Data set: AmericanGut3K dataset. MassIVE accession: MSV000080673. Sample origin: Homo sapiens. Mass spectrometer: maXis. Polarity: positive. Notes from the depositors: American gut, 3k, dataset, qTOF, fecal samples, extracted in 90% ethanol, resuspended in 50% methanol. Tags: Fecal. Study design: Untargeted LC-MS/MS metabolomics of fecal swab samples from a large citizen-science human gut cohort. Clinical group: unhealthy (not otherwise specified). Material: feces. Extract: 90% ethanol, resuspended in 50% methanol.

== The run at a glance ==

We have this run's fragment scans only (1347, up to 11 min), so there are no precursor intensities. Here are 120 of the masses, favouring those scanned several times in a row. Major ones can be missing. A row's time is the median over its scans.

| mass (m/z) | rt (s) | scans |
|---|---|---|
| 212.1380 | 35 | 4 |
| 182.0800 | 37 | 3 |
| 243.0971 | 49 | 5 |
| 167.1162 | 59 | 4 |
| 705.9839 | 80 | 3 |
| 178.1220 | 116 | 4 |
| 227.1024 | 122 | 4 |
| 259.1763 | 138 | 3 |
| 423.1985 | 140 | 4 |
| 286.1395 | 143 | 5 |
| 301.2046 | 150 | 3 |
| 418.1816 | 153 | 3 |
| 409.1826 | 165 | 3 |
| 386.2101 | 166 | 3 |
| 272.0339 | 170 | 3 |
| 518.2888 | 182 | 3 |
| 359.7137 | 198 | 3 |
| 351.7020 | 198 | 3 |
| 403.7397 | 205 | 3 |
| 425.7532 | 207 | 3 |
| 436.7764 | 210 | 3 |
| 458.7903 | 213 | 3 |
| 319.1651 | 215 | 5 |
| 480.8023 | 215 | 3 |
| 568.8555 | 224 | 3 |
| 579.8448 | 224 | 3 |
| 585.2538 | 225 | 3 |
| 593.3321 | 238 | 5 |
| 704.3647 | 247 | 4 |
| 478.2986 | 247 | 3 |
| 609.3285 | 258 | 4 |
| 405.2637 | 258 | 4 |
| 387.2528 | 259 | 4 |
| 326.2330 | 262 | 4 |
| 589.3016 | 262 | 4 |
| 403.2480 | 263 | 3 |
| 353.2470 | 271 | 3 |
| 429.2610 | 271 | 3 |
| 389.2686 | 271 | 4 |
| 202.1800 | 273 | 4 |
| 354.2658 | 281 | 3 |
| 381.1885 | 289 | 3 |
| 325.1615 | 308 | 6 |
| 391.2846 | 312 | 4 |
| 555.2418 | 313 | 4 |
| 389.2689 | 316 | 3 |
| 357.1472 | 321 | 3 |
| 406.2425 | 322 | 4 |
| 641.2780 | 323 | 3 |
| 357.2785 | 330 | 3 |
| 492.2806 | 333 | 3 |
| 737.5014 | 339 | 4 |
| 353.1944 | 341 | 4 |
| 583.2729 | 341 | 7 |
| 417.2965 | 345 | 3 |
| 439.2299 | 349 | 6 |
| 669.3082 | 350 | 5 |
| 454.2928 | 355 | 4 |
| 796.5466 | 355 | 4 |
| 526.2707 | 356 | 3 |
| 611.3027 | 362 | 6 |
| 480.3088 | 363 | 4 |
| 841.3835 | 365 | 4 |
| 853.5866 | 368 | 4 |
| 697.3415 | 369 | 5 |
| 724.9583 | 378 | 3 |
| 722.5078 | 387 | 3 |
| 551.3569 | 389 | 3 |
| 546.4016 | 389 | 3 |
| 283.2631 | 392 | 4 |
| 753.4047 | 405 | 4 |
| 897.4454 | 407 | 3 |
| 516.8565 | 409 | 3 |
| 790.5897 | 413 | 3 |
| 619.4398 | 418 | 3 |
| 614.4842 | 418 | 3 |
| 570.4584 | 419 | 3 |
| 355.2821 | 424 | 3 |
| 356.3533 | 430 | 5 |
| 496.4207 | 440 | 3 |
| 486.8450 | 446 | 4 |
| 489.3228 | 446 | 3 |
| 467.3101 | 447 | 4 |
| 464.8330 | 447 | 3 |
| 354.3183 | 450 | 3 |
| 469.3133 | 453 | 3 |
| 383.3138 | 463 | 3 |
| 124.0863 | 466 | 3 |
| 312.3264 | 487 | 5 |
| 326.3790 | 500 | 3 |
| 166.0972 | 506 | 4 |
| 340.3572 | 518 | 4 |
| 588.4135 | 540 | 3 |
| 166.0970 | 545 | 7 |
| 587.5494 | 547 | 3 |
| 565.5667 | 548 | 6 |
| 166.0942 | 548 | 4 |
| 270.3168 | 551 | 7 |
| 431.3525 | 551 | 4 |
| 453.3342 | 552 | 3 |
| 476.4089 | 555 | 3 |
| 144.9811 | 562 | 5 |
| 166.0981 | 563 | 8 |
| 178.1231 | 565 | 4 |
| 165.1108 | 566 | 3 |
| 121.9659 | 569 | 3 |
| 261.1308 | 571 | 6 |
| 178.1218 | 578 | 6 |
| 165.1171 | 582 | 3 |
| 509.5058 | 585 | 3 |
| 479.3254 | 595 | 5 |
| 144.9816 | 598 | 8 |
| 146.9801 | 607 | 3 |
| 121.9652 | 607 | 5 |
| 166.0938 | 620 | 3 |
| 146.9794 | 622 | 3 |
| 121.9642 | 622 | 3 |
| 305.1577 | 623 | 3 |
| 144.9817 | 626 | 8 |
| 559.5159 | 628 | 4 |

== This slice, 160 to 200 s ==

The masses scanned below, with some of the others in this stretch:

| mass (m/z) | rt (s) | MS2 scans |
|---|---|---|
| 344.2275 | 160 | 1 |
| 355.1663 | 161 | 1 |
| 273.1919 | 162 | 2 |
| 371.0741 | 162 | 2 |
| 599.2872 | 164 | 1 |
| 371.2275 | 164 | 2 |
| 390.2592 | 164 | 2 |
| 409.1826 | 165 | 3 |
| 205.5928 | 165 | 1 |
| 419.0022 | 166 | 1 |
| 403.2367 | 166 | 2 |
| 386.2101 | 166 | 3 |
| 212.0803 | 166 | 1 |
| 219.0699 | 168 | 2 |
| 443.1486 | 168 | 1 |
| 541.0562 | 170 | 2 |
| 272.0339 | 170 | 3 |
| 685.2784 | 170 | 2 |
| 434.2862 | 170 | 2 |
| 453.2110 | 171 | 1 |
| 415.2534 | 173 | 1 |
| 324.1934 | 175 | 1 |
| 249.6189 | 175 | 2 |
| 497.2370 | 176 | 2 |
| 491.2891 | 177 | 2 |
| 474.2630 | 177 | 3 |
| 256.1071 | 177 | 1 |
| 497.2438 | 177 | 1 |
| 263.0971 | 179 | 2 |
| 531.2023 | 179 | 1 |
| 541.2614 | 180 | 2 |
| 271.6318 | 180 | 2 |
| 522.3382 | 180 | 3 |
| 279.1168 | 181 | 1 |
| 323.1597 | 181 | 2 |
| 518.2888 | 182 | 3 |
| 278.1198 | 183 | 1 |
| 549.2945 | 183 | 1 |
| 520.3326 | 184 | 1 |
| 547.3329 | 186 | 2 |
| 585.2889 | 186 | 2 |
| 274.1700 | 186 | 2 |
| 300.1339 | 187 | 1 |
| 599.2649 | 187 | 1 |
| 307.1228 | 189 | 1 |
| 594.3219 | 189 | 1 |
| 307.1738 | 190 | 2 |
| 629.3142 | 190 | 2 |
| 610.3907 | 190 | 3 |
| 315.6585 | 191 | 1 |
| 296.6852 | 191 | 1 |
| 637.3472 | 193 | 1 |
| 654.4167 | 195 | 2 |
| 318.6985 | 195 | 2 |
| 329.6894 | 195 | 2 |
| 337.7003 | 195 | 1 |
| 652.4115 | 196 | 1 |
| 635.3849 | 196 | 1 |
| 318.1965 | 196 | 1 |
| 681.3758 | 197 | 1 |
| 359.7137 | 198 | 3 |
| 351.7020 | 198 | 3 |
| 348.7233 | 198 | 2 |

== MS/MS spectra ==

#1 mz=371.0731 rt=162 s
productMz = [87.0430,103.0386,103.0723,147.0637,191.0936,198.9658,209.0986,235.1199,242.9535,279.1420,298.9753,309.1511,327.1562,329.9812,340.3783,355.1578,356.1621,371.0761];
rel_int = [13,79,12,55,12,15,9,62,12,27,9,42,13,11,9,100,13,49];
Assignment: Small ions: 103.0386 C4H7O3+, 87.0430 C4H7O2+. Formula: undetermined. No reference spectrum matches.

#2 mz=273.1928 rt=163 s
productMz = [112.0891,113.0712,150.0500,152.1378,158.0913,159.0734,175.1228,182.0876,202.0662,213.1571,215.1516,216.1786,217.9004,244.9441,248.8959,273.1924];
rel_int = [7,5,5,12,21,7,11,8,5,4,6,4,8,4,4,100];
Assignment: Ion C12H25N4O3+, likely [M+H]+ of C12H24N4O3; structure open.

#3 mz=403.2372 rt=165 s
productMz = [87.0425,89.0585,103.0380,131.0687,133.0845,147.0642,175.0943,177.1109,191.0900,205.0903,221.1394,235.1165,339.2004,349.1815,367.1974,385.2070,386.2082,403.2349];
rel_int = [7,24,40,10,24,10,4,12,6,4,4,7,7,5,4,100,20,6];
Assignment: Likely magnesium adduct ion: MgC14H36N4O6Na+. Confidence 0.73.

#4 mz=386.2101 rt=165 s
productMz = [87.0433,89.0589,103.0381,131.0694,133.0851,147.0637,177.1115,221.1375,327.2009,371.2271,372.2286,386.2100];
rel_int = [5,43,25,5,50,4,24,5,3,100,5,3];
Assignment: Likely magnesium adduct ion: MgC13H34N2O9+. Confidence 0.74.

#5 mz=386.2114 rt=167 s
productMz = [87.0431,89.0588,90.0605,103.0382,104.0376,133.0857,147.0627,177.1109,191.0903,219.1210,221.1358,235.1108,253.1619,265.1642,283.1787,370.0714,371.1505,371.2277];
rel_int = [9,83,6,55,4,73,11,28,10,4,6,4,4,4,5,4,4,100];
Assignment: Likely magnesium adduct ion: MgC13H34N2O9+. Confidence 0.74.

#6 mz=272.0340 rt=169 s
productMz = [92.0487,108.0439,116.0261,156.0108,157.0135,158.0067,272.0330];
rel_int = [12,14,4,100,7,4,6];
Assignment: Formula candidates: C9H10N3O5S+, score 0.51. Top candidate: [M+H]+ of C9H9N3O5S. If C9H10N3O5S+: peaks explained: 156.0108 C6H6NO2S+, 108.0439 C6H6NO+, 92.0487 C6H6N+. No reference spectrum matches.

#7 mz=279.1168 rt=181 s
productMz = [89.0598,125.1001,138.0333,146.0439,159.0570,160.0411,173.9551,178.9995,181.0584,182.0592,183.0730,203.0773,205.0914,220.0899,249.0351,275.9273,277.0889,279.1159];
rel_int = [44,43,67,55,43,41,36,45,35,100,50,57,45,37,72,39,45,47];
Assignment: Small ions: 89.0598 C4H9O2+. Commonly read as 89.0598 (polyethylene glycol unit), though other structures fit. Formula: undetermined. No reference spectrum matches.

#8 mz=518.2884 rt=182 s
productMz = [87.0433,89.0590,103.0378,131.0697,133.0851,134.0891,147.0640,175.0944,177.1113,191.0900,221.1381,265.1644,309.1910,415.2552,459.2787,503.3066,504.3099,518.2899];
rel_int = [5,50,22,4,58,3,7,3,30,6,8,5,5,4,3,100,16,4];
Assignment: Small ions: 103.0378 C4H7O3+, 89.0590 C4H9O2+, 87.0433 C4H7O2+. Commonly read as 89.0590 (polyethylene glycol unit), though other structures fit. Formula: undetermined. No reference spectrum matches.

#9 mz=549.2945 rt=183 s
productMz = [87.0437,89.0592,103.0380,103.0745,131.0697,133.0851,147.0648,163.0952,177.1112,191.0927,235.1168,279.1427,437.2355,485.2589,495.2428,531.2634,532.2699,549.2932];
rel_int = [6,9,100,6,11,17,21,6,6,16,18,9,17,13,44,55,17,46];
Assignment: Small ions: 103.0380 C4H7O3+, 89.0592 C4H9O2+, 87.0437 C4H7O2+. Formula: undetermined. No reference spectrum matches.

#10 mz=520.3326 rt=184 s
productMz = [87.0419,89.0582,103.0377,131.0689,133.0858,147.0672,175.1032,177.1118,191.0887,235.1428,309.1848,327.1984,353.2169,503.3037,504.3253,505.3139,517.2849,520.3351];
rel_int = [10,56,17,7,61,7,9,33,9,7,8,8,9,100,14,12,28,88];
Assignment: [M+NH4]+ of C22H46O12, probably undecaethylene glycol, OCCOCCOCCOCCOCCOCCOCCOCCOCCOCCOCCO. Confidence 0.83.
Candidates for C22H46O12 [M+NH4]+, with the chance of each:
- undecaethylene glycol, OCCOCCOCCOCCOCCOCCOCCOCCOCCOCCOCCO 0.83
- not listed 0.17
Peaks:
- 133.0858 C6H13O3+ from *CCOCCOCCO
- 177.1118 C8H17O4+ from *CCOCCOCCOCCO
- 503.3037 C22H47O12+ (NH3 lost)
- 520.3351 C22H50NO12+ precursor

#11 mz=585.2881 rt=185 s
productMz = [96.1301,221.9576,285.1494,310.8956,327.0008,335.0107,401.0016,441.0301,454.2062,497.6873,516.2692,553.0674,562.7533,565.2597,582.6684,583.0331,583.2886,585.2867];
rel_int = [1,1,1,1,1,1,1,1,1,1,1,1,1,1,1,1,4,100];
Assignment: Ion formula probably C24H50KO13+. A better scan would help confirm this.

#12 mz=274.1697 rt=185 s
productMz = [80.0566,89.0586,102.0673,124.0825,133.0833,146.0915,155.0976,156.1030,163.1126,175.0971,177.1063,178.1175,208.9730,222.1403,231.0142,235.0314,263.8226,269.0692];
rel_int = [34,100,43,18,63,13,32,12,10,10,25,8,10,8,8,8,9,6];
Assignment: Formula: undetermined. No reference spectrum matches.

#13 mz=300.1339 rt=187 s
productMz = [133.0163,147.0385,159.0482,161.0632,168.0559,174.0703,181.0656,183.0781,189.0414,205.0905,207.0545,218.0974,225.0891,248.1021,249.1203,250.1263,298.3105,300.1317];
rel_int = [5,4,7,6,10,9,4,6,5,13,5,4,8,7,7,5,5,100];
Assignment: Ion formula probably C16H18N3O3+. A better scan would help confirm this.

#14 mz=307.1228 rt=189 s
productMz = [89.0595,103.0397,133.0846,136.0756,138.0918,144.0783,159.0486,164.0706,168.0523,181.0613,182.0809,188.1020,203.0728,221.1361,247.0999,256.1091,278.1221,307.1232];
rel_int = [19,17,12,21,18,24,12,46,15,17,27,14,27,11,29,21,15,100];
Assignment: Small ions: 138.0918 C8H12NO+, 103.0397 C4H7O3+, 89.0595 C4H9O2+. Commonly read as 89.0595 (polyethylene glycol unit), though other structures fit. Formula: undetermined. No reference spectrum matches.

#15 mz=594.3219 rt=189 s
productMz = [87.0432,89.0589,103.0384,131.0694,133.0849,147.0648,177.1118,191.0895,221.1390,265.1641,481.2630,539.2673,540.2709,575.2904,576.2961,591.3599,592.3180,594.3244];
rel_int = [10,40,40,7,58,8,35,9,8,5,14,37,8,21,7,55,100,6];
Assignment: Small ions: 103.0384 C4H7O3+, 89.0589 C4H9O2+, 87.0432 C4H7O2+. Commonly read as 89.0589 (polyethylene glycol unit), though other structures fit. Formula: undetermined. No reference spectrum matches.

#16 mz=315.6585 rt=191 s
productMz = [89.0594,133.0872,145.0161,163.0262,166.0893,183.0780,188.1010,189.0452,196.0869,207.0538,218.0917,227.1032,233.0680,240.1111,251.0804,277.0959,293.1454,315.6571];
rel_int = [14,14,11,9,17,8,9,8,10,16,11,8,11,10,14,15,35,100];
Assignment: Small ions: 89.0594 C4H9O2+. Commonly read as 89.0594 (polyethylene glycol unit), though other structures fit. Formula: undetermined. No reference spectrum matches.

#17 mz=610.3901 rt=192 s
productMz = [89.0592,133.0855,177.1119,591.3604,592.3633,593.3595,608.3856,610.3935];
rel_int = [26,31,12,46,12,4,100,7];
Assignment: [M+NH4]+ of C26H54O14, probably HO-PEG13-OH, OCCOCCOCCOCCOCCOCCOCCOCCOCCOCCOCCOCCOCCO. What was isolated is the M+2 isotope of that ion. Confidence 0.76.

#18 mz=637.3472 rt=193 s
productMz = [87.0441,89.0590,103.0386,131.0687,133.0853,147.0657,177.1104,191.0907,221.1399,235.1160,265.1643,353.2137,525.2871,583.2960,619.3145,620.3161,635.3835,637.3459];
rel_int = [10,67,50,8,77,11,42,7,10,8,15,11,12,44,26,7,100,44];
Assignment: Small ions: 103.0386 C4H7O3+, 89.0590 C4H9O2+, 87.0441 C4H7O2+. Commonly read as 89.0590 (polyethylene glycol unit), though other structures fit. Formula: undetermined. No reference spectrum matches.

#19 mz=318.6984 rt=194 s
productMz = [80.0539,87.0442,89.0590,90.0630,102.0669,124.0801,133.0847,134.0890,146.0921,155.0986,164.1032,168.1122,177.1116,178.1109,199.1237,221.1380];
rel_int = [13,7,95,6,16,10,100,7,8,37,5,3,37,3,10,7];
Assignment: Small ions: 89.0590 C4H9O2+, 87.0442 C4H7O2+. Commonly read as 89.0590 (polyethylene glycol unit), though other structures fit. Formula: undetermined. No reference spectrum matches.

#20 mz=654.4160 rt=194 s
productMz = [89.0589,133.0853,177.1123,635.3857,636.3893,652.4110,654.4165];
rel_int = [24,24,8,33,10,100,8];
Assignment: [M+NH4]+ of C28H58O15; best candidate, uncertain: HO-PEG14-OH, OCCOCCOCCOCCOCCOCCOCCOCCOCCOCCOCCOCCOCCOCCO. What was isolated is the M+2 isotope of that ion. Confidence 0.70.

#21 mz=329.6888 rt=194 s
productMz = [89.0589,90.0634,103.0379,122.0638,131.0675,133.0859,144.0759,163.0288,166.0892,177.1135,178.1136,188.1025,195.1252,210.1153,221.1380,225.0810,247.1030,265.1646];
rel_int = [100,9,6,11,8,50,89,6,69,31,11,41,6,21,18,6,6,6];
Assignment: Small ions: 103.0379 C4H7O3+, 89.0589 C4H9O2+. Commonly read as 89.0589 (polyethylene glycol unit), though other structures fit. Formula: undetermined. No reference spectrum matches.

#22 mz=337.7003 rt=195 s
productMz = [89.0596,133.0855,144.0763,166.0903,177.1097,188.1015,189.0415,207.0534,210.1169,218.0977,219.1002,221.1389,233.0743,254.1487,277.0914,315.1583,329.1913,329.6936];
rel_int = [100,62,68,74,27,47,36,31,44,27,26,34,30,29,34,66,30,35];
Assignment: Small ions: 89.0596 C4H9O2+. Commonly read as 89.0596 (polyethylene glycol unit), though other structures fit. Formula: undetermined. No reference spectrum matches.

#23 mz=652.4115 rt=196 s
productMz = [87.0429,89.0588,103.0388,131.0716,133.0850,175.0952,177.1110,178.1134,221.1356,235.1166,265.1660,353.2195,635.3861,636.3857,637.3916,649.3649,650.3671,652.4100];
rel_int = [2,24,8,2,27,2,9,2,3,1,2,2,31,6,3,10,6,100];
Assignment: [M+NH4]+ of C28H58O15, probably HO-PEG14-OH, OCCOCCOCCOCCOCCOCCOCCOCCOCCOCCOCCOCCOCCOCCO. Confidence 0.83.
Candidates for C28H58O15 [M+NH4]+, with the chance of each:
- HO-PEG14-OH, OCCOCCOCCOCCOCCOCCOCCOCCOCCOCCOCCOCCOCCOCCO 0.83
- not listed 0.17
Peaks:
- 87.0429 C4H7O2+
- 89.0588 C4H9O2+ from *CCOCCO
- 103.0388 C4H7O3+
- 133.0850 C6H13O3+ from *CCOCCOCCO
- 175.0952 C8H15O4+
- 177.1110 C8H17O4+ from *CCOCCOCCOCCO
- 235.1166 C10H19O6+
- 635.3861 C28H59O15+ (NH3 lost)
- 652.4100 C28H62NO15+ precursor

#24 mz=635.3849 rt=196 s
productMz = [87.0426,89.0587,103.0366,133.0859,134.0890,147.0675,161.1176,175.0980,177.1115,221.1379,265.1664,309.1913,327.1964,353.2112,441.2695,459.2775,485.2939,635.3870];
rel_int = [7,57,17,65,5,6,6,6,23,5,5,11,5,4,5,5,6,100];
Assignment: Comes out with scan 23, and the two masses fit one molecule, C28H58O15, as [M+NH4]+ there and [M+H]+ here. [M+H]+ of C28H58O15; best candidate, uncertain: HO-PEG14-OH, OCCOCCOCCOCCOCCOCCOCCOCCOCCOCCOCCOCCOCCOCCO. Confidence 0.57.
Candidates for C28H58O15 [M+H]+, with the chance of each:
- HO-PEG14-OH, OCCOCCOCCOCCOCCOCCOCCOCCOCCOCCOCCOCCOCCOCCO 0.57
- not listed 0.43
Peaks:
- 89.0587 C4H9O2+
- 133.0859 C6H13O3+
- 161.1176 C8H17O3+
- 177.1115 C8H17O4+
- 221.1379 C10H21O5+
- 309.1913 C14H29O7+
- 327.1964 C21H27O3+
- 441.2695 C20H41O10+
- 459.2775 C20H43O11+
- 485.2939 C22H45O11+
- 635.3870 C28H59O15+ precursor

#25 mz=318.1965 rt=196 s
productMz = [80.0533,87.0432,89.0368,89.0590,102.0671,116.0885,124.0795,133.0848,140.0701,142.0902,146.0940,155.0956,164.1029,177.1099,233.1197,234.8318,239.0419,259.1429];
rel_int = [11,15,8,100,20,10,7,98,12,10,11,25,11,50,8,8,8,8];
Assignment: Small ions: 89.0590 C4H9O2+, 87.0432 C4H7O2+. Commonly read as 89.0590 (polyethylene glycol unit), though other structures fit. Formula: undetermined. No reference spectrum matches.

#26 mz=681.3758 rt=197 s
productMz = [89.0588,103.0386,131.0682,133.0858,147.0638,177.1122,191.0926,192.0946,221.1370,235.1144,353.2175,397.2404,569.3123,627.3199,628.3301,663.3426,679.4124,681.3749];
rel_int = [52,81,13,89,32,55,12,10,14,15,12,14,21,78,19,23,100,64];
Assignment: Small ions: 103.0386 C4H7O3+, 89.0588 C4H9O2+. Commonly read as 89.0588 (polyethylene glycol unit), though other structures fit. Formula: undetermined. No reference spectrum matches.

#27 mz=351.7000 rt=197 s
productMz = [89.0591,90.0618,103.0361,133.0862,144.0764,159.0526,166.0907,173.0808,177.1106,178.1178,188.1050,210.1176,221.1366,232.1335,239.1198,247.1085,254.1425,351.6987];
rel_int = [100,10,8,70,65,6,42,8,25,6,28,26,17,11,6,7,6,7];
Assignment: Small ions: 133.0862 C6H13O3+, 89.0591 C4H9O2+. Commonly read as 133.0862 (polyethylene glycol unit), 89.0591 (polyethylene glycol unit), though other structures fit. Formula: undetermined. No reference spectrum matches.

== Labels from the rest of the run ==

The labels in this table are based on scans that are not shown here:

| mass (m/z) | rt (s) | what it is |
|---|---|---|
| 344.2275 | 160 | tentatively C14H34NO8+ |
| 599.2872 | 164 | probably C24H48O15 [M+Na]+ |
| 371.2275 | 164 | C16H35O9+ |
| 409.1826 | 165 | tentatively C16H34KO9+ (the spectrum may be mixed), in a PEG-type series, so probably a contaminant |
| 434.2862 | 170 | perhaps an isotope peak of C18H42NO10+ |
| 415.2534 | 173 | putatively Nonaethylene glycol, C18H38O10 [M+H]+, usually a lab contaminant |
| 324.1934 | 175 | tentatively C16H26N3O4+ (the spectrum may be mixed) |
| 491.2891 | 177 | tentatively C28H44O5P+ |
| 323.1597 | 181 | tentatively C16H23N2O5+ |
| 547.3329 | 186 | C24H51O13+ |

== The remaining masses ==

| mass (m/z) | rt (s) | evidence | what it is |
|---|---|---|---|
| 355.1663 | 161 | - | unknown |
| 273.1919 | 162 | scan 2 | probably C12H24N4O3 [M+H]+ |
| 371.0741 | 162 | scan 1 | unknown |
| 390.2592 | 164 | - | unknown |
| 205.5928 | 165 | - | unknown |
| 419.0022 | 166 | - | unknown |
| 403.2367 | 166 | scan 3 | probably a magnesium adduct ion |
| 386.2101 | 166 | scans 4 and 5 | probably a magnesium adduct ion |
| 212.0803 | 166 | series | probably a PEG-type polymer or detergent, one of a series with steps of C2H4O |
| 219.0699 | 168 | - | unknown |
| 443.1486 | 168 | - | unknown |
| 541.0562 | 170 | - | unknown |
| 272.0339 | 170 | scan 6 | unknown |
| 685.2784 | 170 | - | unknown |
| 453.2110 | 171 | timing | probably [M+K]+ of the molecule that gives 415.2534 (putatively Nonaethylene glycol), usually a lab contaminant |
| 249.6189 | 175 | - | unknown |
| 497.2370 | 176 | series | probably a PEG-type polymer or detergent, one of a series with steps of C2H4O |
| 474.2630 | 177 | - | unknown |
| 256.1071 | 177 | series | probably a PEG-type polymer or detergent, one of a series with steps of C2H4O |
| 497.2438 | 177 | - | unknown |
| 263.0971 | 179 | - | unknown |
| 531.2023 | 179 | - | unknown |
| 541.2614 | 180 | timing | probably [M+K]+ of the molecule that gives 520.3326 (likely undecaethylene glycol), usually a lab contaminant |
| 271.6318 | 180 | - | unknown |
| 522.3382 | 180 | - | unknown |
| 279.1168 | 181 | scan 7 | unknown |
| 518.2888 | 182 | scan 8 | unknown |
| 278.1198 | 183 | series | probably a PEG-type polymer or detergent, one of a series with steps of C2H4O |
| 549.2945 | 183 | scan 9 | unknown |
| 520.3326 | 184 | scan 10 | likely undecaethylene glycol, C22H46O12 [M+NH4]+, usually a lab contaminant |
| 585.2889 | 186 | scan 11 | tentatively C24H50KO13+, in a PEG-type series, so probably a contaminant |
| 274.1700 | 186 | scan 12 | unknown |
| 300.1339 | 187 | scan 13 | tentatively C16H18N3O3+ |
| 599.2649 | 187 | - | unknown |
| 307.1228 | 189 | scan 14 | unknown |
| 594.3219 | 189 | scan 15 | unknown |
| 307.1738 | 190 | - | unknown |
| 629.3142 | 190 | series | probably a PEG-type polymer or detergent, one of a series with steps of C2H4O |
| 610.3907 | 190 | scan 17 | perhaps an isotope peak of C26H58NO14+ |
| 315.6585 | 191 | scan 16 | unknown |
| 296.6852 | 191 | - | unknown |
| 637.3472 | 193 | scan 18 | unknown |
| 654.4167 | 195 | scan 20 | perhaps an isotope peak of C28H62NO15+ |
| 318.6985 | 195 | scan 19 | unknown |
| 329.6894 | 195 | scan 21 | unknown |
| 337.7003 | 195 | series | probably a PEG-type polymer or detergent, one of a series with steps of C2H4O |
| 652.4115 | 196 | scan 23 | likely HO-PEG14-OH, C28H58O15 [M+NH4]+, usually a lab contaminant |
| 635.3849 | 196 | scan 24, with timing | probably [M+H]+ of the molecule that gives 652.4115 (likely HO-PEG14-OH), usually a lab contaminant |
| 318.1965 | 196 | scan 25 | unknown |
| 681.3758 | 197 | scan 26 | unknown |
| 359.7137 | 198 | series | probably a PEG-type polymer or detergent, one of a series with steps of C2H4O |
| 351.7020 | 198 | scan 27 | unknown |
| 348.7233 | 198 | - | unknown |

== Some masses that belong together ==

- At 173 s, 2 masses probably come from one molecule, putatively Nonaethylene glycol (C18H38O10), usually a lab contaminant: 415.2534 [M+H]+ and 453.2110 [M+K]+.
- At 184 s, 2 masses probably come from one molecule, likely undecaethylene glycol (C22H46O12), usually a lab contaminant: 520.3326 [M+NH4]+ and 541.2614 [M+K]+.
- At 196 s, 2 masses probably come from one molecule, likely HO-PEG14-OH (C28H58O15), usually a lab contaminant: 652.4115 [M+NH4]+ and 635.3849 [M+H]+.